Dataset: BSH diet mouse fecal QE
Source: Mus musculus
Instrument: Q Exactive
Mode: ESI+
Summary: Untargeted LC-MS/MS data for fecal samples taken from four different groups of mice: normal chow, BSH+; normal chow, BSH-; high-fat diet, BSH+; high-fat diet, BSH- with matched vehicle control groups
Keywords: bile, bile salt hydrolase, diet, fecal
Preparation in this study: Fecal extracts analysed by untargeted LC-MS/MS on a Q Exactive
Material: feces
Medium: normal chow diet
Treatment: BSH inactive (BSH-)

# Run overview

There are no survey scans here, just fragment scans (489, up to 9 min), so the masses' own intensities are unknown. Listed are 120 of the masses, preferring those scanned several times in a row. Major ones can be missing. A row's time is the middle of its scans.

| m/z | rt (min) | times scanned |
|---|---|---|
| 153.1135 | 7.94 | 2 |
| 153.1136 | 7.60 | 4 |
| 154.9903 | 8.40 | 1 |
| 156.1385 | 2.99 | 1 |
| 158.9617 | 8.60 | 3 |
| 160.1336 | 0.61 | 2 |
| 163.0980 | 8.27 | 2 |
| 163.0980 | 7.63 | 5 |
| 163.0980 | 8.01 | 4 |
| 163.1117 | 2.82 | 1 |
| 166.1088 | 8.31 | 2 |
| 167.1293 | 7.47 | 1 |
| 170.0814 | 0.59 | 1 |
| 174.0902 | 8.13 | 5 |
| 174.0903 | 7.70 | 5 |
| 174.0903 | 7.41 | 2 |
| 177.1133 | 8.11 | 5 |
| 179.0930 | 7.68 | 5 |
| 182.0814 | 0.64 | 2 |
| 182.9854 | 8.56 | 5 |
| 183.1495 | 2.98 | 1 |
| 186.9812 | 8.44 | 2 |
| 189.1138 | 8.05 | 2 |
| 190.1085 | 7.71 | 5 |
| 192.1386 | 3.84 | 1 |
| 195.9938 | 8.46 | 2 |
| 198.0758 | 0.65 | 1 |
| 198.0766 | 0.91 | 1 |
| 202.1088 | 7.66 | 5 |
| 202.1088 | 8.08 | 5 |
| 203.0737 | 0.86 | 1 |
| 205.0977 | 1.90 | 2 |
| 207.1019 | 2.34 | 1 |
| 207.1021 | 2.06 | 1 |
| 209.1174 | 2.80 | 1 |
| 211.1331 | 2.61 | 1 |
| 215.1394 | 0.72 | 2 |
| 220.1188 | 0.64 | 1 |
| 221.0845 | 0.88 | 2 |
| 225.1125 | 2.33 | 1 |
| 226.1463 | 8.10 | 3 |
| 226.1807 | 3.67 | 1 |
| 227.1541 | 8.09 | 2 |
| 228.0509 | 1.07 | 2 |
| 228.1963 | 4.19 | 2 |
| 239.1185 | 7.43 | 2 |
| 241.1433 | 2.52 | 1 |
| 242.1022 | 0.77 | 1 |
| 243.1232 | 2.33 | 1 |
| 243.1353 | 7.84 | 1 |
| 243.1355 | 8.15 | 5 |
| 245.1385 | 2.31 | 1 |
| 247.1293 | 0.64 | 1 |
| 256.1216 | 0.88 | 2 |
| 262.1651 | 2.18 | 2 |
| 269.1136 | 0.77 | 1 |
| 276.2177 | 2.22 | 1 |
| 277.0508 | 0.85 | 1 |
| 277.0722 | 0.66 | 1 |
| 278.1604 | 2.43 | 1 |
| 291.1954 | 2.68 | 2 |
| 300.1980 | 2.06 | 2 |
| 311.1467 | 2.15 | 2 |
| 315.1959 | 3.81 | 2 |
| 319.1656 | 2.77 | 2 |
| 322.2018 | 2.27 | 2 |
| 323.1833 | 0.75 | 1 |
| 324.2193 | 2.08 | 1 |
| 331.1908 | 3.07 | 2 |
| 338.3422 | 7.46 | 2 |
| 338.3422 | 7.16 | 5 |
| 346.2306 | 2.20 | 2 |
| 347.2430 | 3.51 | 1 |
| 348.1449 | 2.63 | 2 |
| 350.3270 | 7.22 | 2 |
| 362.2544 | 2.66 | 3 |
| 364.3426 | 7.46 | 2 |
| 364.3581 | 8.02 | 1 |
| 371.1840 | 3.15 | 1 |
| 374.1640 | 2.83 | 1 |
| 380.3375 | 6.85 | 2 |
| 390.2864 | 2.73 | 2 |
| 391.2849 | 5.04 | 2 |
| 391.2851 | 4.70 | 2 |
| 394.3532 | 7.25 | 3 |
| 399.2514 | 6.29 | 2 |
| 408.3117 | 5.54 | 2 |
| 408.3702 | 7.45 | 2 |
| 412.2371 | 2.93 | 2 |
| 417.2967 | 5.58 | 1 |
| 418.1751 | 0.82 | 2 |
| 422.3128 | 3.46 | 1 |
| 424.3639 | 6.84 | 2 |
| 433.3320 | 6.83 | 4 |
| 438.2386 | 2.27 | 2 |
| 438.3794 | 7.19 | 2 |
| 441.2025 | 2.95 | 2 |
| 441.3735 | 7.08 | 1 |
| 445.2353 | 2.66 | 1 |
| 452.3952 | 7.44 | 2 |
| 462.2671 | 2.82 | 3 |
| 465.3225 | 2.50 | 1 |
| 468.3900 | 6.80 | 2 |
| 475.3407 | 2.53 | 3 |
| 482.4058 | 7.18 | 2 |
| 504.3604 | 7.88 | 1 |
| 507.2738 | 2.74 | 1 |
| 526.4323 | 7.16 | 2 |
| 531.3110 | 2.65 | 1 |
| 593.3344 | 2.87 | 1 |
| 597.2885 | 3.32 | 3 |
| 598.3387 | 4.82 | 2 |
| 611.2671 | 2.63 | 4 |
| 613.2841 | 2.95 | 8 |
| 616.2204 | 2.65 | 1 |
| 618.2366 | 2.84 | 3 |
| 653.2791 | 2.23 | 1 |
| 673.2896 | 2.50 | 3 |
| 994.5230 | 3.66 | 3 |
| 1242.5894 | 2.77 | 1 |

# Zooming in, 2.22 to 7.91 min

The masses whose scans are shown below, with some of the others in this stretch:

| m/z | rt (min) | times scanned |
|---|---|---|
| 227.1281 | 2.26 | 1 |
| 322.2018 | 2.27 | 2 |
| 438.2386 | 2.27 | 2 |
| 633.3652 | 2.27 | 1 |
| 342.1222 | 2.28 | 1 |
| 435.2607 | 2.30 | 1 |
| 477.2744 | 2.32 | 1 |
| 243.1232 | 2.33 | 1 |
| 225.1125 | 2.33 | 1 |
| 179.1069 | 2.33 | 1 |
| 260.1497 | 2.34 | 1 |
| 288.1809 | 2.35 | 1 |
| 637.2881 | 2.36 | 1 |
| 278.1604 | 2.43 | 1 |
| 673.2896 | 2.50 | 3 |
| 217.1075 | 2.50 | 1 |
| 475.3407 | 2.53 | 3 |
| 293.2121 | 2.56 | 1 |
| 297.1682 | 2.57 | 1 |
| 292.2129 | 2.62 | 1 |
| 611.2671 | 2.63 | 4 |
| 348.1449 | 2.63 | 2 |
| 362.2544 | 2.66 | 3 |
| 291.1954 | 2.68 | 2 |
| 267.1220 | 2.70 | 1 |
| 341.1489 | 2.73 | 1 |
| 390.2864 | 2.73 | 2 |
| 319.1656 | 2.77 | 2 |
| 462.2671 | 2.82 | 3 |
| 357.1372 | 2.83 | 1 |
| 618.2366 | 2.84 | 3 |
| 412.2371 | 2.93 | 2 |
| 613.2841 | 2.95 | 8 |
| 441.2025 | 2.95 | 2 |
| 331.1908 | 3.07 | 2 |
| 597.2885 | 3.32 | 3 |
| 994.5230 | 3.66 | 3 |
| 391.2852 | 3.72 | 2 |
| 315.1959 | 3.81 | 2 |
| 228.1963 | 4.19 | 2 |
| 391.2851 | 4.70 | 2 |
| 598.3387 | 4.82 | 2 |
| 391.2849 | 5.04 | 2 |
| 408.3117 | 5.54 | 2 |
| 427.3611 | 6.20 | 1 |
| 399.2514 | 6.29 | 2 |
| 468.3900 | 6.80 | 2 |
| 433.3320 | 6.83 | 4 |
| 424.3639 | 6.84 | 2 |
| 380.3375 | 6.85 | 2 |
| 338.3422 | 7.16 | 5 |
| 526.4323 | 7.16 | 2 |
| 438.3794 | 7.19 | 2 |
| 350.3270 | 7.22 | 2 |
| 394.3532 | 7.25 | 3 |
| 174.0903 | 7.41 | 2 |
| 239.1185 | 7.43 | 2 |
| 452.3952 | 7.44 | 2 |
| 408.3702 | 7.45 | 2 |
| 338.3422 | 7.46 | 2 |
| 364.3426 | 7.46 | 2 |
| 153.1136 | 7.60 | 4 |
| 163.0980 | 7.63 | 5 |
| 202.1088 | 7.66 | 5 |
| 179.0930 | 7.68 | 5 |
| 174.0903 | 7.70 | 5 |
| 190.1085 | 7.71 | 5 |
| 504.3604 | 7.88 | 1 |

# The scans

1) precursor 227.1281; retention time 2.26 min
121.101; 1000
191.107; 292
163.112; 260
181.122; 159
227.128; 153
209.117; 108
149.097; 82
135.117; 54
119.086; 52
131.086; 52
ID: The ion is C12H19O4+. Estimated probability 1.00.
Assigned peaks:
  119.086: C9H11+ (loss of C3H8O4)
  121.101: C9H13+ (loss of C3H6O4)
  131.086: C10H11+
  135.117: C10H15+ (loss of C2H4O4)
  149.097: C10H13O+ (loss of C2H6O3)
  163.112: C11H15O+ (loss of CH2O2 + H2O)
  181.122: C11H17O2+ (loss of CH2O2)
  191.107: C12H15O2+ (loss of 2 H2O)
  209.117: C12H17O3+ (loss of H2O)
  227.128: C12H19O4+ precursor

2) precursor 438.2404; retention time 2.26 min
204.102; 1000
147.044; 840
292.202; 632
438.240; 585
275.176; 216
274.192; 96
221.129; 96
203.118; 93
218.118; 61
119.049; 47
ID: Level 3: C25H31N3O4 | [M+H]+ | Dicoumaroyl Spermidine or isomer | O=C(C=Cc1ccc(O)cc1)NCCCCNCCCNC(=O)C=Cc1ccc(O)cc1. Compound class: Benzenoids / Benzene and substituted derivatives.
Assigned peaks:
  119.049: C8H7O+
  147.044: C9H7O2+
  203.118: C12H15N2O+
  204.102: C12H14NO2+
  221.129: C12H17N2O2+
  274.192: C16H24N3O+ (loss of C9H8O3)
  275.176: C16H23N2O2+ (loss of C9H9NO2)
  292.202: C16H26N3O2+ (loss of C9H6O2)
  438.240: C25H32N3O4+ precursor

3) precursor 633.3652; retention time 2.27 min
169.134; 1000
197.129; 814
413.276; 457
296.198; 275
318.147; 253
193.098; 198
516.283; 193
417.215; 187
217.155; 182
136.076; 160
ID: C31H49N6O8+; most likely C31H48N6O8 as [M+H]+. No structure assigned. Estimated probability 0.90. Likely class: Polypeptides.
Assigned peaks:
  136.076: C8H10NO+
  169.134: C9H17N2O+
  193.098: C10H13N2O2+
  197.129: C10H17N2O2+
  217.155: C10H21N2O3+
  296.198: C15H26N3O3+
  318.147: C18H22O5+•
  413.276: C20H37N4O5+
  417.215: C21H29N4O5+
  516.283: C26H38N5O6+ (loss of C5H11NO2)
Chance of each structure for C31H48N6O8 [M+H]+:
  CC(C)C(NC(=O)C(NC(=O)C(NC(=O)C1CCCN1C(=O)C(Cc1ccc(O)cc1)NC(=O)CN)C(C)C)C(C)C)C(=O)O (in silico): 0.22
  something else: 0.78

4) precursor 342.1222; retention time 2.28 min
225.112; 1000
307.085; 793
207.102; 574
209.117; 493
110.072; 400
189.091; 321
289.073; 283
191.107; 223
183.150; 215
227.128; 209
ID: Ion formula probably C12H24NO8S+.

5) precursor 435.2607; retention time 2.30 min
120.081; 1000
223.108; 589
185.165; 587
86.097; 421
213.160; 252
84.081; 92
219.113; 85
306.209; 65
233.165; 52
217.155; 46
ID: C22H35N4O5+; most likely C22H34N4O5 as [M+H]+. No structure assigned. Estimated probability 0.99. Likely class: Polypeptides.
Assigned peaks:
  84.081: C5H10N+
  86.097: C5H12N+
  120.081: C8H10N+
  185.165: C10H21N2O+
  213.160: C11H21N2O2+
  217.155: C10H21N2O3+
  219.113: C12H15N2O2+
  223.108: C11H15N2O3+
  233.165: C14H21N2O+

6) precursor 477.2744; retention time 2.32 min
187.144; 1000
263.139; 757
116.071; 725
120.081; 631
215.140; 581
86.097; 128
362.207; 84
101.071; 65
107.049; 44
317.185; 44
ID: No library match. Candidate ion formulas, none certain: C29H37N2O4+, score 0.08. By mass alone: 120.081 C8H10N+, 116.071 C5H10NO2+, 101.071 C4H9N2O+, 86.097 C5H12N+.

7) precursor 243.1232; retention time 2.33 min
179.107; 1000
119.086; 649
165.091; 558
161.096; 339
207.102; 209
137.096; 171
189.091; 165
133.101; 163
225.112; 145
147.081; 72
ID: The ion is C12H19O5+. Estimated probability 1.00.
Assigned peaks:
  119.086: C9H11+ (loss of C3H8O5)
  133.101: C10H13+ (loss of C2H6O5)
  137.096: C9H13O+ (loss of C3H6O4)
  147.081: C10H11O+
  161.096: C11H13O+
  165.091: C10H13O2+ (loss of C2H6O3)
  179.107: C11H15O2+ (loss of CH2O2 + H2O)
  189.091: C12H13O2+ (loss of 3 H2O)
  207.102: C12H15O3+ (loss of 2 H2O)
  225.112: C12H17O4+ (loss of H2O)

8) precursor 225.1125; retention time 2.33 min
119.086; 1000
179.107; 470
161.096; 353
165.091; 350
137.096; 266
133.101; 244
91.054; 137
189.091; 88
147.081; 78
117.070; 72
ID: The ion is C12H17O4+. Estimated probability 1.00.
Assigned peaks:
  91.054: C7H7+ (loss of C5H10O4)
  117.070: C9H9+ (loss of C3H8O4)
  119.086: C9H11+ (loss of C3H6O4)
  133.101: C10H13+ (loss of C2H4O4)
  137.096: C9H13O+ (loss of C3H4O3)
  147.081: C10H11O+ (loss of C2H6O3)
  161.096: C11H13O+ (loss of CH2O2 + H2O)
  165.091: C10H13O2+ (loss of C2H4O2)
  179.107: C11H15O2+ (loss of CH2O2)
  189.091: C12H13O2+ (loss of 2 H2O)

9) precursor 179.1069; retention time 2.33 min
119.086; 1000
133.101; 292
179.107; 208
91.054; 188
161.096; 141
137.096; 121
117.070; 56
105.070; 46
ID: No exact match. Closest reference: 3-hydroxy-4,6-nonadienoic acid, CCC=CC=CC(O)CC(=O)O ([M+H-H2O]+ 153.0910), shifted by +26.0157 (+C2H2). That gives C11H15O2+. Suggests C2H2 more (two carbons and a double bond). Treat the relationship as a lead only.
Assigned peaks:
  91.054: C7H7+ (loss of C4H8O2)
  105.070: C8H9+ (loss of C3H6O2)
  117.070: C9H9+ (loss of C2H6O2)
  119.086: C9H11+ (loss of C2H4O2)
  133.101: C10H13+ (loss of CH2O2)
  137.096: C9H13O+ (loss of C2H2O)
  161.096: C11H13O+ (loss of H2O)
  179.107: C11H15O2+ precursor

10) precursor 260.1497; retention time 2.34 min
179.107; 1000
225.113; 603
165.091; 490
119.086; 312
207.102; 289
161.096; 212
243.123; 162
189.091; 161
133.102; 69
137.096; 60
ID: C12H22NO5+; most likely C12H18O5 as [M+NH4]+. No structure assigned. Estimated probability 0.99.
Assigned peaks:
  119.086: C9H11+
  133.102: C10H13+
  137.096: C9H13O+ (loss of C3H9NO4)
  161.096: C11H13O+
  165.091: C10H13O2+
  179.107: C11H15O2+
  189.091: C12H13O2+
  207.102: C12H15O3+ (loss of 2 H2O + NH3)
  225.113: C12H17O4+ (loss of H2O + NH3)
  243.123: C12H19O5+ (loss of NH3)

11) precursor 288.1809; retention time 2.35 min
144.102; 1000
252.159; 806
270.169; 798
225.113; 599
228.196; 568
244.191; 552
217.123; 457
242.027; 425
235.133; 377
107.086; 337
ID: The ion is C14H26NO5+. Estimated probability 0.97.
Assigned peaks:
  107.086: C8H11+ (loss of C6H15NO5)
  144.102: C7H14NO2+ (loss of C7H12O3)
  217.123: C14H17O2+
  225.113: C12H17O4+
  235.133: C14H19O3+ (loss of 2 H2O + NH3)
  244.191: C13H26NO3+ (loss of CO2)
  252.159: C14H22NO3+ (loss of 2 H2O)

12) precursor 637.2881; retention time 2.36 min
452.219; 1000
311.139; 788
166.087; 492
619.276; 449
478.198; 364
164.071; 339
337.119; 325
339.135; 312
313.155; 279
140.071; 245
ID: C33H41N4O9+; most likely C33H40N4O9 as [M+H]+. No structure assigned. Estimated probability 0.92. Likely class: Tetrapyrroles and derivatives.
Assigned peaks:
  140.071: C7H10NO2+
  164.071: C9H10NO2+
  166.087: C9H12NO2+
  311.139: C18H19N2O3+
  313.155: C18H21N2O3+
  337.119: C19H17N2O4+
  339.135: C19H19N2O4+
  452.219: C25H30N3O5+ (loss of C8H11NO4)
  478.198: C26H28N3O6+ (loss of C7H13NO3)
  619.276: C33H39N4O8+ (loss of H2O)
Chance of each structure for C33H40N4O9 [M+H]+:
  CC1=C(CCC(=O)O)C(=Cc2[nH]c(CC3NC(=O)C(C(O)CO)=C3C)c(C)c2CCC(=O)O)N=C1C=C1NC(=O)C(C)=C1CCO (in silico): 0.06
  Cc1c(C=O)[nH]c(Cc2[nH]c3c(c2C)C(=O)C(C(=O)O)C3c2[nH]c(CC3NC(=O)C(CO)C3C)c(C)c2CCC(=O)O)c1CCO (in silico): 0.05
  something else: 0.89

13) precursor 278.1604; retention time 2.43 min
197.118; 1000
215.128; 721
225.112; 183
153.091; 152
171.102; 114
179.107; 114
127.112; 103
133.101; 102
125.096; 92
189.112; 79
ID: The ion is C12H24NO6+. Estimated probability 0.97.
Assigned peaks:
  125.096: C8H13O+ (loss of C4H11NO5)
  127.112: C8H15O+ (loss of C4H9NO5)
  133.101: C10H13+
  153.091: C9H13O2+
  171.102: C9H15O3+ (loss of C3H9NO3)
  179.107: C11H15O2+
  189.112: C9H17O4+ (loss of C3H7NO2)
  197.118: C11H17O3+
  215.128: C11H19O4+ (loss of CH5NO2)
  225.112: C12H17O4+ (loss of 2 H2O + NH3)

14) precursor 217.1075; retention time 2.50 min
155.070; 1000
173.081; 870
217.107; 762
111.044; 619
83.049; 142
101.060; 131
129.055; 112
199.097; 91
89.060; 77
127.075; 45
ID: The ion is C10H17O5+. Estimated probability 0.99.
Assigned peaks:
  83.049: C5H7O+ (loss of C5H10O4)
  89.060: C4H9O2+ (loss of C6H8O3)
  101.060: C5H9O2+ (loss of C5H8O3)
  111.044: C6H7O2+ (loss of C4H10O3)
  127.075: C7H11O2+ (loss of C3H6O3)
  129.055: C6H9O3+ (loss of C4H8O2)
  155.070: C8H11O3+ (loss of C2H6O2)
  173.081: C8H13O4+ (loss of C2H4O)
  199.097: C10H15O4+ (loss of H2O)
  217.107: C10H17O5+ precursor

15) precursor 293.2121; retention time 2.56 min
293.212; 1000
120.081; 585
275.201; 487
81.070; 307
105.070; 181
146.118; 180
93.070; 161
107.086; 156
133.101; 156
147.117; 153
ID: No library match. No formula scored well. Neutral losses: H2O to 275.201. By mass alone: 147.117 C11H15+, 133.101 C10H13+, 107.086 C8H11+, 105.070 C8H9+, 93.070 C7H9+, 81.070 C6H9+.

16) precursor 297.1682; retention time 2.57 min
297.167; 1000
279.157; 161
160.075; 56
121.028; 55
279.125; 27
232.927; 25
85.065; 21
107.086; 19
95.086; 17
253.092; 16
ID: C14H26NaO5+; most likely C14H26O5 as [M+Na]+. No structure assigned. This ion alone may not settle the call. Estimated probability 0.73.
Assigned peaks:
  85.065: C5H9O+
  95.086: C7H11+
  107.086: C8H11+
  121.028: C7H5O2+
  279.157: C14H24NaO4+ (loss of H2O)
  297.167: C14H26NaO5+ precursor

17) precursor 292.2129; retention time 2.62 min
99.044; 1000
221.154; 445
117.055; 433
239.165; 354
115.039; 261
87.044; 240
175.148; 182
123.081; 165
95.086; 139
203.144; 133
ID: Elutes with scan 16, and together they fit one molecule, C14H26O5, as [M+Na]+ there and [M+NH4]+ here. Tentatively the lipid FA 14:1;O3 (C14H26O5, [M+NH4]+). Estimated probability 0.70.
Assigned peaks:
  87.044: C4H7O2+
  95.086: C7H11+
  99.044: C5H7O2+
  115.039: C5H7O3+
  117.055: C5H9O3+ (loss of C9H21NO2)
  123.081: C8H11O+
  175.148: C13H19+
  203.144: C14H19O+
  221.154: C14H21O2+
  239.165: C14H23O3+ (loss of 2 H2O + NH3)

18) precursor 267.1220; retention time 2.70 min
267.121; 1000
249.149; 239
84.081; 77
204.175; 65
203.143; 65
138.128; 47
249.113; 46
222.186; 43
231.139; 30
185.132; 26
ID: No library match. No formula scored well. By mass alone: 84.081 C5H10N+.

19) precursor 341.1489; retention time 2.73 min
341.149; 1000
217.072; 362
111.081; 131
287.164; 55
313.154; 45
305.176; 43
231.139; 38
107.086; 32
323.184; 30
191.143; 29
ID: C17H22N2NaO4+; most likely C17H22N2O4 as [M+Na]+. No structure assigned. This ion alone may not settle the call. Estimated probability 0.74.
Assigned peaks:
  107.086: C8H11+
  111.081: C7H11O+
  191.143: C13H19O+ (loss of C4H3N2NaO3)
  217.072: C10H12NNaO3+•
  231.139: C15H19O2+ (loss of C2H3N2NaO2)
  313.154: C16H22N2NaO3+ (loss of CO)
  341.149: C17H22N2NaO4+ precursor

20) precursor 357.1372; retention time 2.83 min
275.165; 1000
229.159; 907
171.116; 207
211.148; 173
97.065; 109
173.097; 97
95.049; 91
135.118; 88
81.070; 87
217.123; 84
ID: Ion formula probably C17H25O6S+. This ion alone may not settle the call. Estimated probability 0.89.
Assigned peaks:
  81.070: C6H9+
  95.049: C6H7O+
  97.065: C6H9O+
  135.118: C10H15+
  171.116: C13H15+ (loss of C4H10O6S)
  173.097: C12H13O+ (loss of C5H12O5S)
  211.148: C16H19+
  217.123: C14H17O2+ (loss of C3H8O4S)
  229.159: C16H21O+ (loss of CH4O5S)
  275.165: C17H23O3+ (loss of H2O3S)

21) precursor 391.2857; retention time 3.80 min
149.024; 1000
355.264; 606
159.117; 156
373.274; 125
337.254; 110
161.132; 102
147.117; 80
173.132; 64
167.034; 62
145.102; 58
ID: Likely 12-Ketolithocholic acid, CC(CCC(=O)O)C1CCC2C3CCC4CC(O)CCC4(C)C3CC(=O)C12C or a close isomer (C24H38O4, [M+H]+). Estimated probability 0.76. Likely class: Steroids and steroid derivatives.
Assigned peaks:
  145.102: C11H13+
  147.117: C11H15+
  149.024: C8H5O3+
  159.117: C12H15+
  161.132: C12H17+
  167.034: C8H7O4+
  173.132: C13H17+
  337.254: C24H33O+ (loss of 3 H2O)
  355.264: C24H35O2+ (loss of 2 H2O)
  373.274: C24H37O3+ (loss of H2O)
Chance of each structure for C24H38O4 [M+H]+:
  12-Ketolithocholic acid, CC(CCC(=O)O)C1CCC2C3CCC4CC(O)CCC4(C)C3CC(=O)C12C: 0.29
  3beta-Hydroxy-11-oxo-5beta-cholan-24-oic Acid, CC(CCC(=O)O)C1CCC2C3CCC4CC(O)CCC4(C)C3C(=O)CC12C: 0.12
  3alpha,7beta-Dihydroxy-5beta-chol-22-en-24-oic Acid, CC(C=CC(=O)O)C1CCC2C3C(O)CC4CC(O)CCC4(C)C3CCC12C: 0.06
  7beta-Hydroxy-12-oxo-5beta-cholan-24-oic Acid, CC(CCC(=O)O)C1CCC2C3C(O)CC4CCCCC4(C)C3CC(=O)C12C: 0.05
  something else: 0.48

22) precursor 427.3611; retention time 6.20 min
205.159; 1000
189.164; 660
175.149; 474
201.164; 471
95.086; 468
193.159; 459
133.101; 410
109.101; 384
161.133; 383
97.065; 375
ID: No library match. Candidate ion formulas, none certain: C26H51O2S+, score 0.48. By mass alone: 161.133 C12H17+, 133.101 C10H13+, 109.101 C8H13+, 97.065 C6H9O+, 95.086 C7H11+.

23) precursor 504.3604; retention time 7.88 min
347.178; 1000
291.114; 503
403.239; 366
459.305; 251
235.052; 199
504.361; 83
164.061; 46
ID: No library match. Candidate ion formulas, none certain: C30H51NO3P+, score 0.11.

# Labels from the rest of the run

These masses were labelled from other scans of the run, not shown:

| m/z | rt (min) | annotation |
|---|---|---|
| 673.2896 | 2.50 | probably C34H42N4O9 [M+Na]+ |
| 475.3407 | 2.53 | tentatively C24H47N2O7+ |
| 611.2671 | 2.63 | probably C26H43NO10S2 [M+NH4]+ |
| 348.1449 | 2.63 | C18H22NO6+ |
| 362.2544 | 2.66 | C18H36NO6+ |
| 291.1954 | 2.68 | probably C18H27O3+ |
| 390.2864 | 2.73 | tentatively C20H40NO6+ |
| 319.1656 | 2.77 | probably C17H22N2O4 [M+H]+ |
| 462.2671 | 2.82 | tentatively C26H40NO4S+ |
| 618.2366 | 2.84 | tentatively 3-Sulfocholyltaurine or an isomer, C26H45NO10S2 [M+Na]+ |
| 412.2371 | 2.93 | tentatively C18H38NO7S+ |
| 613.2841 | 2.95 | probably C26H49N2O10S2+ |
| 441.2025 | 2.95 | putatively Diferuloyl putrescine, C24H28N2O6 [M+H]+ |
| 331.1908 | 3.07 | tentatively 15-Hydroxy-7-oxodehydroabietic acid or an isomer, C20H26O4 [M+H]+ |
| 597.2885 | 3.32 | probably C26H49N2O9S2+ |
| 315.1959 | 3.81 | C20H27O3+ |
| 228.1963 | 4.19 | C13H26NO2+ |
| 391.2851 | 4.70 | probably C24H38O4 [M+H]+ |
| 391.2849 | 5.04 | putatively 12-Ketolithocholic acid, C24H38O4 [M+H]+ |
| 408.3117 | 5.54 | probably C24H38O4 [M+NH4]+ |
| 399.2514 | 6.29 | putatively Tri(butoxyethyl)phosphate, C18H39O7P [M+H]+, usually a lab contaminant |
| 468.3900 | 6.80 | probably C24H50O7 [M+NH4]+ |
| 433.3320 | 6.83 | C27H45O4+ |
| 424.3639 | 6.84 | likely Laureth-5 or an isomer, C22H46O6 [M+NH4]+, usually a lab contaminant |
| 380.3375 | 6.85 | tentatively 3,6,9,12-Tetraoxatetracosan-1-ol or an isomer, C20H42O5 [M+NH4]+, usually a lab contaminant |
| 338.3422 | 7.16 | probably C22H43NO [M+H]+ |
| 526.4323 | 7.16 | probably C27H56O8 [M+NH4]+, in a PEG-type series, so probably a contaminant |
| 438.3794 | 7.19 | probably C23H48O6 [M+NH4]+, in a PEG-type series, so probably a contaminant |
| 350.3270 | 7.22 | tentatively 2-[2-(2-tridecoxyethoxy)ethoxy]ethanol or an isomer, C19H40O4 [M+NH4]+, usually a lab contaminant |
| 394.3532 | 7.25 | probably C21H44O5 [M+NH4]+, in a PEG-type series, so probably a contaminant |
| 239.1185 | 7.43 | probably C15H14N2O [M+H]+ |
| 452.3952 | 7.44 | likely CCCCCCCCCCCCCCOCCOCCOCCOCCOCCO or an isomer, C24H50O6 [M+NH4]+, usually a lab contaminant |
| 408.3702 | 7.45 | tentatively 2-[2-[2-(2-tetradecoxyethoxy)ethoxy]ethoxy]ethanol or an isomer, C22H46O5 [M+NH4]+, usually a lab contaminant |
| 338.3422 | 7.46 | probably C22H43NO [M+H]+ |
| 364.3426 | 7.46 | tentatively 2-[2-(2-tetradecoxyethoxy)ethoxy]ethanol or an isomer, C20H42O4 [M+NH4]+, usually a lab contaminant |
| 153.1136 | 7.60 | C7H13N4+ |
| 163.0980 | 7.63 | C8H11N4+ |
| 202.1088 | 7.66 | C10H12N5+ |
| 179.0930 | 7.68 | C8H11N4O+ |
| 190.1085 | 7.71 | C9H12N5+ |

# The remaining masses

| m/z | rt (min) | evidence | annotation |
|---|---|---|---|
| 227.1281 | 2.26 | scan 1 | C12H19O4+ |
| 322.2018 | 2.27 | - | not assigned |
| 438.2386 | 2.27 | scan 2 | tentatively Dicoumaroyl Spermidine or an isomer, C25H31N3O4 [M+H]+ |
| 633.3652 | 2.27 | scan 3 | probably C31H48N6O8 [M+H]+ |
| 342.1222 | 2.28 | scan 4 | tentatively C12H24NO8S+ |
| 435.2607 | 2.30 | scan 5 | probably C22H34N4O5 [M+H]+ |
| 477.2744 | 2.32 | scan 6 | not assigned |
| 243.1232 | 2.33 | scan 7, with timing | probably [M+H]+ of the molecule that gives 260.1497 (C12H18O5) |
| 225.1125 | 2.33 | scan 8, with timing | probably [M+H-H2O]+ of the molecule that gives 260.1497 (C12H18O5) |
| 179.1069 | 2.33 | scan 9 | C11H15O2+ |
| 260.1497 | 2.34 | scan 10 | probably C12H18O5 [M+NH4]+ |
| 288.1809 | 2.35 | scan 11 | C14H26NO5+ |
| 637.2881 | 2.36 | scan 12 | probably C33H40N4O9 [M+H]+ |
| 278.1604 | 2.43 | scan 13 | C12H24NO6+ |
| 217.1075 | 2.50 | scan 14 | C10H17O5+ |
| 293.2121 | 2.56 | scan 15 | not assigned |
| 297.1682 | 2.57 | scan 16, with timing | probably [M+Na]+ of the molecule that gives 292.2129 (tentatively FA 14:1;O3) |
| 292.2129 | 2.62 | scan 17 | tentatively FA 14:1;O3, C14H26O5 [M+NH4]+ |
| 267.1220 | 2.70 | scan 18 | not assigned |
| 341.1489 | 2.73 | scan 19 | probably C17H22N2O4 [M+Na]+ |
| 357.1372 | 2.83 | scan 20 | tentatively C17H25O6S+ |
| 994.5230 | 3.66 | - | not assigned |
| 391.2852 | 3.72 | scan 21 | likely 12-Ketolithocholic acid or an isomer, C24H38O4 [M+H]+ |
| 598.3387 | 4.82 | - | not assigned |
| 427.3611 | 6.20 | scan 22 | not assigned |
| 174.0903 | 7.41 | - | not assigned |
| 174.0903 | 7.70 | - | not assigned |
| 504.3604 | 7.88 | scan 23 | not assigned |

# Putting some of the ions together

- At 2.34 min, 3 masses probably come from one molecule, C12H18O5: 260.1497 [M+NH4]+, 243.1232 [M+H]+ and 225.1125 [M+H-H2O]+.
- At 2.62 min, 2 masses probably come from one molecule, tentatively FA 14:1;O3 (C14H26O5): 292.2129 [M+NH4]+ and 297.1682 [M+Na]+.